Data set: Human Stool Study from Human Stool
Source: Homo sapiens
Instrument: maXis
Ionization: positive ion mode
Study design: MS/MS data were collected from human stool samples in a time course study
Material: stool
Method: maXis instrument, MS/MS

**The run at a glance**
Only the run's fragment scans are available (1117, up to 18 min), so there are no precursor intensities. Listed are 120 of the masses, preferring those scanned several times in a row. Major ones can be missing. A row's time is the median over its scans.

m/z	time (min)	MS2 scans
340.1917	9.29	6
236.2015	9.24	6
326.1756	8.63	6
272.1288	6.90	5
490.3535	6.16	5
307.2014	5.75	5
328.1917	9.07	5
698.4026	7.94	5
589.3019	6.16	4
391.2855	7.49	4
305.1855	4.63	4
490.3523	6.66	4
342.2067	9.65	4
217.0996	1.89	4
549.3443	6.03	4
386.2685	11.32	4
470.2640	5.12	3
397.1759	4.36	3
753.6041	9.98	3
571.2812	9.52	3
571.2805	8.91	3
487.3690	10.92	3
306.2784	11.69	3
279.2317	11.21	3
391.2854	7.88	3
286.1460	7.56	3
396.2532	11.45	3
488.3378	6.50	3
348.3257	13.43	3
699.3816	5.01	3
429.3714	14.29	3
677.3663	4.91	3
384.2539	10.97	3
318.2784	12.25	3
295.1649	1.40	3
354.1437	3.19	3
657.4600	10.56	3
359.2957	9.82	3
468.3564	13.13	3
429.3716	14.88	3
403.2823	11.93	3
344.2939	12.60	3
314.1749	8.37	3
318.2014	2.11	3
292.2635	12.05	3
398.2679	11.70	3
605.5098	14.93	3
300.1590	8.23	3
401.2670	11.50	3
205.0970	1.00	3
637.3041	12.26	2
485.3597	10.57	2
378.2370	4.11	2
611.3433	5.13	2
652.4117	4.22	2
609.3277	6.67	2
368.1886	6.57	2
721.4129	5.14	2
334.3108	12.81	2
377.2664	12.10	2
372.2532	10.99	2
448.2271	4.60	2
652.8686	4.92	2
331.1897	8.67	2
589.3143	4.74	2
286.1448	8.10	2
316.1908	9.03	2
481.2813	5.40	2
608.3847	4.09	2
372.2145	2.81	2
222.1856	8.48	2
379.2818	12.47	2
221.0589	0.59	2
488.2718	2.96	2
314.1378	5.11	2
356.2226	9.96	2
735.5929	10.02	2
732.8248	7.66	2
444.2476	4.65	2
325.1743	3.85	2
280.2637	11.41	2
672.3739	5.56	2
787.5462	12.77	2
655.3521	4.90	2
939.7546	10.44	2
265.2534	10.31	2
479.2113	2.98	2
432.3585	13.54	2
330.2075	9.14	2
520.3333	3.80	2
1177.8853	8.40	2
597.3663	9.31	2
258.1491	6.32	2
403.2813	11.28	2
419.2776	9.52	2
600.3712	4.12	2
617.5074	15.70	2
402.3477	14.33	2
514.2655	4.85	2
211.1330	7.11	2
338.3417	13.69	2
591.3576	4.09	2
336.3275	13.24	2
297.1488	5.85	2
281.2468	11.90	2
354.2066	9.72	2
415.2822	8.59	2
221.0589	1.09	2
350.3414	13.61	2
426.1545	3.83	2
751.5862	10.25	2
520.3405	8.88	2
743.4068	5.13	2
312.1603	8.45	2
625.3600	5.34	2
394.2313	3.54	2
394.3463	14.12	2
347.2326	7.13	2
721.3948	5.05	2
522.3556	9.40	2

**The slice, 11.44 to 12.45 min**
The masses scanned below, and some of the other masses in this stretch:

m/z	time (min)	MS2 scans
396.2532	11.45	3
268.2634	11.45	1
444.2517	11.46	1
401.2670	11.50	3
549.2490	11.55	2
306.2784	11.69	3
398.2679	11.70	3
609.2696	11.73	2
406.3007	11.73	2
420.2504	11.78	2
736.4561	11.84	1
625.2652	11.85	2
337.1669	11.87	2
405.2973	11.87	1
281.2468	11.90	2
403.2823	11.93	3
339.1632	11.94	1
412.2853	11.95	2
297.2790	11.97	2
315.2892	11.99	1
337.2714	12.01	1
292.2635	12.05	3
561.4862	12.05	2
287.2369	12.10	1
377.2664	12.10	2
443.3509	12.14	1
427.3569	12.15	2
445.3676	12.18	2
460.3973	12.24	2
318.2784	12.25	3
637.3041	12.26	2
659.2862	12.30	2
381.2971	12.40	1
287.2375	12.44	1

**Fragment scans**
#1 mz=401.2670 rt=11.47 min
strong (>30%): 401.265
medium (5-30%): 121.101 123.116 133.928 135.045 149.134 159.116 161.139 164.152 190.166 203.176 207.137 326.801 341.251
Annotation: Ion formula probably C23H38NaO4+. This scan alone may not settle the call.

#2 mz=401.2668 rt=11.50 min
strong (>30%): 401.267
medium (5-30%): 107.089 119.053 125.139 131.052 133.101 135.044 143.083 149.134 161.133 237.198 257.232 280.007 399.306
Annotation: Ion formula probably C23H38NaO4+. This scan alone may not settle the call.

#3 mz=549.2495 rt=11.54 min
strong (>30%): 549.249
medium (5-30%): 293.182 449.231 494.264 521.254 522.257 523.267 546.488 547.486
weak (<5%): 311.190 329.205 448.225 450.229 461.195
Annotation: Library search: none. No formula scored well. Losses from the precursor: CO to 521.254.

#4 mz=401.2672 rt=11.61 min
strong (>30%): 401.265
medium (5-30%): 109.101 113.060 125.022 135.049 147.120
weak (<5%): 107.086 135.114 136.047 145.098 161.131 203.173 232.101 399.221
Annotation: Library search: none. No formula scored well. Fragments with one fitting formula: 109.101 C8H13+, 107.086 C8H11+.

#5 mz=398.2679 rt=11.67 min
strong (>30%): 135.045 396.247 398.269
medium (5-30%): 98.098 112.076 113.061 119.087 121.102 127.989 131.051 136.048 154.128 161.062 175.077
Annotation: Likely formula C25H35NO3 ([M+H]+, ion C25H36NO3+). Estimated probability 0.78.
Possible structures for C25H35NO3 [M+H]+ (probability):
O=C(C=CCCCCCCCCC=Cc1ccc2c(c1)OCO2)N1CCCCC1 14%
none of these 86%
Fragment ions:
112.076 = C6H10NO+
113.061 = C6H9O2+
121.102 = C9H13+
131.051 = C9H7O+
135.045 = C8H7O2+
398.269 = C25H36NO3+ precursor

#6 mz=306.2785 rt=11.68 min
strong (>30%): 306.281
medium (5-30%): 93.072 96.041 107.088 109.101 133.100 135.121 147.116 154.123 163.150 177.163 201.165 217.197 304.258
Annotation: Ion formula probably C20H36NO+.

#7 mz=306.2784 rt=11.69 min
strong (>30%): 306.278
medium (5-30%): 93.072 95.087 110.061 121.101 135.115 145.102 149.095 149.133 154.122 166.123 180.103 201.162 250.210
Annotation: Ion formula probably C20H36NO+.

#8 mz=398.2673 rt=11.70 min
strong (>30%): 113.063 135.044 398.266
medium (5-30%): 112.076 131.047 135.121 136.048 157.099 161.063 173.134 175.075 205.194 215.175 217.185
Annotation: Ion formula probably C25H36NO3+. This scan alone may not settle the call. Some main peaks are unassigned, so the spectrum may be mixed.

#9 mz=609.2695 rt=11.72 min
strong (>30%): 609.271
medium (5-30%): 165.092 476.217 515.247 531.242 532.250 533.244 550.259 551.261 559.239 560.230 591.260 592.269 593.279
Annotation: Ion formula probably C35H37N4O6+. Estimated probability 0.53. Class: Tetrapyrroles and derivatives.
Fragment ions:
165.092 = C10H13O2+
531.242 = C33H31N4O3+ (loss of C2H6O3)
559.239 = C34H31N4O4+
591.260 = C35H35N4O5+ (loss of H2O)
592.269 = C35H36N4O5+•
609.271 = C35H37N4O6+ precursor

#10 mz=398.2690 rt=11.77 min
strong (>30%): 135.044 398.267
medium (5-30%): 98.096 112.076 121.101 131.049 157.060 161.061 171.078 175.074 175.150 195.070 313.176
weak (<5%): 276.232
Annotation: Likely formula C25H35NO3 ([M+H]+, ion C25H36NO3+). Estimated probability 0.82.
Fragment ions:
98.096 = C6H12N+
112.076 = C6H10NO+
121.101 = C9H13+
131.049 = C9H7O+
135.044 = C8H7O2+
161.061 = C10H9O2+
276.232 = C18H30NO+ (loss of C7H6O2)
398.267 = C25H36NO3+ precursor

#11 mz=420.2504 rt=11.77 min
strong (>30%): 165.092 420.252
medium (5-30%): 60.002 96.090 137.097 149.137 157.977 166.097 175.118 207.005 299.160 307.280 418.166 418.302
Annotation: Elutes with scan 5, and the two masses fit one molecule, C25H35NO3, as [M+H]+ there and [M+Na]+ here. The ion is then C25H35NNaO3+.
Fragment ions:
137.097 = C9H13O+
165.092 = C10H13O2+
420.252 = C25H35NNaO3+ precursor

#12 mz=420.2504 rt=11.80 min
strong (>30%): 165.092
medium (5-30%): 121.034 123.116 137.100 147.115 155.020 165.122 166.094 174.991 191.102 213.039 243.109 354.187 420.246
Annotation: Elutes with scan 5, and the two masses fit one molecule, C25H35NO3, as [M+H]+ there and [M+Na]+ here. The ion is then C25H35NNaO3+.
Fragment ions:
123.116 = C9H15+
165.092 = C10H13O2+

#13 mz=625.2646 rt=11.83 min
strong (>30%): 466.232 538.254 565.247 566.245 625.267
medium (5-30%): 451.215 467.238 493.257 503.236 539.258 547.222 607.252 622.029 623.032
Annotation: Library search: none. No formula scored well. Losses from the precursor: C2H4O2 to 565.247, C6H6 to 547.222.

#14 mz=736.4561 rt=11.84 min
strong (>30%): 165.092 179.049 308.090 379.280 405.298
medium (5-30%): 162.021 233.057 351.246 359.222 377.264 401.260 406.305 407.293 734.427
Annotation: Likely formula C39H65N3O8S ([M+H]+, ion C39H66N3O8S+). This scan alone may not settle the call. Estimated probability 0.83.
Fragment ions:
165.092 = C10H13O2+
233.057 = C11H9N2O4+
359.222 = C22H31O4+

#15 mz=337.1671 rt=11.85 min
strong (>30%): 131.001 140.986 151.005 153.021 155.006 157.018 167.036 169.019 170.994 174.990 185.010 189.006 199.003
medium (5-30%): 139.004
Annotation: Reads as metal adduct ion. This scan alone may not settle the call. Estimated probability 0.67.

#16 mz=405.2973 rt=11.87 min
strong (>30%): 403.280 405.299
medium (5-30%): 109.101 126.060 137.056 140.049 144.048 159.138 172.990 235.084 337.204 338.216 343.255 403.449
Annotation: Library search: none. No formula scored well. Fragments with one fitting formula: 109.101 C8H13+.

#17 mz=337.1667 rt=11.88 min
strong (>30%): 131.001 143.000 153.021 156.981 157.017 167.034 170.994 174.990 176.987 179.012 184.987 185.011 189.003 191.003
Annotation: Reads as metal adduct ion. Estimated probability 0.62.

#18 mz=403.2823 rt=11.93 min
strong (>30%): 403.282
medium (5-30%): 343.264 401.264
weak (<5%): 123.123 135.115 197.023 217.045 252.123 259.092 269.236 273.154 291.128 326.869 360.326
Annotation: Ion formula probably C25H39O4+. This scan alone may not settle the call.

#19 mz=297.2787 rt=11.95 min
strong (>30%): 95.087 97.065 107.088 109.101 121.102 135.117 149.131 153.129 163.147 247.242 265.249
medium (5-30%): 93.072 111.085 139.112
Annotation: A weak lead: FA 18:1 methyl ester, C19H36O2, [M+H]+. Estimated probability 0.56.
Fragment ions:
97.065 = C6H9O+
109.101 = C8H13+ (loss of C11H24O2)
121.102 = C9H13+
135.117 = C10H15+
139.112 = C9H15O+ (loss of C10H22O)
153.129 = C10H17O+ (loss of C9H20O)
163.147 = C12H19+
247.242 = C18H31+

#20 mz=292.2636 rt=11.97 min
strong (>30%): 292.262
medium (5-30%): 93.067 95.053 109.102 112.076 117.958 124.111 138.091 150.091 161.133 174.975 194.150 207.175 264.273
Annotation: Ion formula probably C19H34NO+.

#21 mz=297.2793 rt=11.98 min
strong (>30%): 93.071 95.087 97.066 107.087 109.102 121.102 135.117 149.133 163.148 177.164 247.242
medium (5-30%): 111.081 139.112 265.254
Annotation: A weak lead: FA 18:1 methyl ester, C19H36O2, [M+H]+. Estimated probability 0.57.
Fragment ions:
93.071 = C7H9+
95.087 = C7H11+
97.066 = C6H9O+
107.087 = C8H11+
109.102 = C8H13+ (loss of C11H24O2)
111.081 = C7H11O+ (loss of C12H26O)
121.102 = C9H13+
135.117 = C10H15+
139.112 = C9H15O+ (loss of C10H22O)
149.133 = C11H17+
163.148 = C12H19+
247.242 = C18H31+
265.254 = C18H33O+ (loss of CH4O)

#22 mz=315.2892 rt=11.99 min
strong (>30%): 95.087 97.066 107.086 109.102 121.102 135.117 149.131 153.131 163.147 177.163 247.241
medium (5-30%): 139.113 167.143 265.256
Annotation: Ion formula probably C19H39O3+. This ion alone may not settle the call.

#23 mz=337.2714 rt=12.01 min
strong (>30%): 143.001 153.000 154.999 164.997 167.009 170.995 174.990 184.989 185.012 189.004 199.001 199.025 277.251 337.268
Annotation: Ion formula probably C19H38NaO3+. This ion alone may not settle the call. Some main peaks are unassigned, so the spectrum may be mixed.

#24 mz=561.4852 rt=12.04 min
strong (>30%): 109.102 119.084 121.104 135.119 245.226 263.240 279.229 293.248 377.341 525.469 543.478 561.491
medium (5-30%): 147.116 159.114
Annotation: Ion formula probably C36H65O4+.

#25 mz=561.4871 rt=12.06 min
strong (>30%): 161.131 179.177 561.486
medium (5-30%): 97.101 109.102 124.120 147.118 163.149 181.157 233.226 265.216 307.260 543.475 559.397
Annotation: Ion formula probably C36H65O4+.

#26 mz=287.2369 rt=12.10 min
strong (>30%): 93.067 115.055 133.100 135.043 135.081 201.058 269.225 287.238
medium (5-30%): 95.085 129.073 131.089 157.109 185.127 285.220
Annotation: Ion formula C20H31O+; adduct and structure open. Some main peaks are unassigned, so the spectrum may be mixed.

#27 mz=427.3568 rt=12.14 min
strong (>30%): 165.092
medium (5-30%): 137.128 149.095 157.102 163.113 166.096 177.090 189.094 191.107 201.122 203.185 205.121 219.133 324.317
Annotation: Likely formula C29H46O2 ([M+H]+, ion C29H47O2+). Estimated probability 0.78.
Possible structures for C29H46O2 [M+H]+ (probability):
Cc1c(C)c2c(c(C)c1O)CCC(C)(CCCC(C)CC=CC(C)C=CCC(C)C)O2 7%
CC(C)=CCCC(C)=CCCC(C)CCCC1(C)CCc2c(C)c(O)c(C)c(C)c2O1 6%
none of these 87%
Fragment ions:
149.095 = C10H13O+
157.102 = C12H13+
163.113 = C11H15O+
165.092 = C10H13O2+
191.107 = C12H15O2+

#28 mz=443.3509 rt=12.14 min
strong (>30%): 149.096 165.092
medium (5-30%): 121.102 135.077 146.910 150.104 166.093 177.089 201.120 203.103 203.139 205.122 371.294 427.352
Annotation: Ion formula probably C29H47O3+. This scan alone may not settle the call. Estimated probability 0.90.
Fragment ions:
121.102 = C9H13+
149.096 = C10H13O+
150.104 = C10H14O+•
165.092 = C10H13O2+
205.122 = C13H17O2+
371.294 = C25H39O2+ (loss of C4H8O)

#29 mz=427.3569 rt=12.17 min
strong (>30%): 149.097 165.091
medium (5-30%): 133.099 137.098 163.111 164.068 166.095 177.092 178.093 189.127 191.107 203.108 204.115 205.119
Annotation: Ion formula probably C29H47O2+. Estimated probability 0.56.
Possible structures for C29H46O2 [M+H]+ (probability):
CC(C)=CCCC(C)=CCCC(C)CCCC1(C)CCc2c(C)c(O)c(C)c(C)c2O1 47%
none of these 53%
Fragment ions:
149.097 = C10H13O+
165.091 = C10H13O2+
177.092 = C11H13O2+
189.127 = C13H17O+
191.107 = C12H15O2+
203.108 = C13H15O2+
204.115 = C13H16O2+•

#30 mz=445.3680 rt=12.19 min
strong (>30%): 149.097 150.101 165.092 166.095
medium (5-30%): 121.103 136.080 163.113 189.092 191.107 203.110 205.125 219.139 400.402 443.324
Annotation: Ion formula probably C29H49O3+. Some main peaks are unassigned, so the spectrum may be mixed.

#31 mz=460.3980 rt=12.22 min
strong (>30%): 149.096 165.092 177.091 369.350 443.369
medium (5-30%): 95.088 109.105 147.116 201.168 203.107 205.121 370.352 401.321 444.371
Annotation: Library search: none. No formula scored well.

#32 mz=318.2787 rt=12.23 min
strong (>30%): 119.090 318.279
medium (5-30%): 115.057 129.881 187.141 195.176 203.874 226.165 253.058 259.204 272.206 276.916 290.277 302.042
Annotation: Ion formula probably C21H36NO+.

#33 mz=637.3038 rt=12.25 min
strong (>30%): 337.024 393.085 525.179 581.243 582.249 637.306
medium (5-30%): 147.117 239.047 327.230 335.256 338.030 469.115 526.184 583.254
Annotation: Ion formula probably C33H51O8P2+. Estimated probability 0.58.
Possible structures for C33H50O8P2 [M+H]+ (probability):
CC(C)(C)c1ccc(OP2(=O)OCC3(CO2)COP(=O)(Oc2ccc(C(C)(C)C)cc2C(C)(C)C)OC3)c(C(C)(C)C)c1 47%
none of these 53%
Fragment ions:
147.117 = C11H15+
327.230 = C15H36O5P+
393.085 = C15H23O8P2+
469.115 = C21H27O8P2+ (loss of C12H24)
525.179 = C25H35O8P2+ (loss of C8H16)
581.243 = C29H43O8P2+ (loss of C4H8)
582.249 = C29H44O8P2+•
637.306 = C33H51O8P2+ precursor

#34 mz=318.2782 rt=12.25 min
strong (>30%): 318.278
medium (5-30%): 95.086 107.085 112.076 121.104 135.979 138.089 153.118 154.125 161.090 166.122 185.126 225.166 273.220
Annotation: Ion formula probably C21H36NO+.

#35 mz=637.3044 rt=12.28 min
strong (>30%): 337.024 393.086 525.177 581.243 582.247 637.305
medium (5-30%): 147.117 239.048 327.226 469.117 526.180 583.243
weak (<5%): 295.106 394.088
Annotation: Ion formula probably C33H51O8P2+. Estimated probability 0.58.
Fragment ions:
147.117 = C11H15+
295.106 = C8H25O7P2+
337.024 = C11H15O8P2+
393.086 = C15H23O8P2+
469.117 = C21H27O8P2+ (loss of C12H24)
581.243 = C29H43O8P2+ (loss of C4H8)
637.305 = C33H51O8P2+ precursor

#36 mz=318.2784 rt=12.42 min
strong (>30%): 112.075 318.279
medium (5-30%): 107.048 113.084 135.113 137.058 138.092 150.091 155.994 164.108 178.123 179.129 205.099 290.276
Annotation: Ion formula probably C21H36NO+.

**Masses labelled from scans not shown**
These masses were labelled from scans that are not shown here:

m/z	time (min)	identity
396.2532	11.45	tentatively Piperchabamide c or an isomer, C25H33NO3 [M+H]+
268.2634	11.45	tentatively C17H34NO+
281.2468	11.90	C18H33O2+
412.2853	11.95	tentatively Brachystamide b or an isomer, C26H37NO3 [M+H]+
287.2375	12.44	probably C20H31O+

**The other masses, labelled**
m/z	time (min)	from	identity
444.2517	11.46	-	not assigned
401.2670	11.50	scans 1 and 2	tentatively C23H38NaO4+
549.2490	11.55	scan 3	not assigned
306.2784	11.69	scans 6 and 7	tentatively C20H36NO+
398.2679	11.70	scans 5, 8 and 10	probably C25H35NO3 [M+H]+
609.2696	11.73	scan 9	tentatively C35H37N4O6+
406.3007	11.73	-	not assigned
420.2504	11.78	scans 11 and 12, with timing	probably [M+Na]+ of the molecule that gives 398.2679 (C25H35NO3)
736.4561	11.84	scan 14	probably C39H65N3O8S [M+H]+
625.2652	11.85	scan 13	not assigned
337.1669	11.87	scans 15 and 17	probably a metal adduct ion
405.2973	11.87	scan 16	not assigned
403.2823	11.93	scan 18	tentatively C25H39O4+
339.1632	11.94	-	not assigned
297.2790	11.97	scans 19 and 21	tentatively FA 18:1 methyl ester, C19H36O2 [M+H]+
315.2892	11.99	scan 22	tentatively C19H39O3+
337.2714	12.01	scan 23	tentatively C19H38NaO3+ (the spectrum may be mixed)
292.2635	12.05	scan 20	tentatively C19H34NO+
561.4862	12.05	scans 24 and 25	tentatively C36H65O4+
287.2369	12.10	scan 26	probably C20H31O+ (the spectrum may be mixed)
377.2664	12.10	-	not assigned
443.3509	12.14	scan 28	tentatively C29H47O3+
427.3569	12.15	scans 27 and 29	probably C29H46O2 [M+H]+
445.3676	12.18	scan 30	tentatively C29H49O3+ (the spectrum may be mixed)
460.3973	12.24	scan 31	not assigned
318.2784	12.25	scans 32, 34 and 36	tentatively C21H36NO+
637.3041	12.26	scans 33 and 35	tentatively C33H51O8P2+
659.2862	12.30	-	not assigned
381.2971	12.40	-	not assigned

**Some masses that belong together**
- At 11.70 min, 2 masses probably come from one molecule, C25H35NO3: 398.2679 [M+H]+ and 420.2504 [M+Na]+.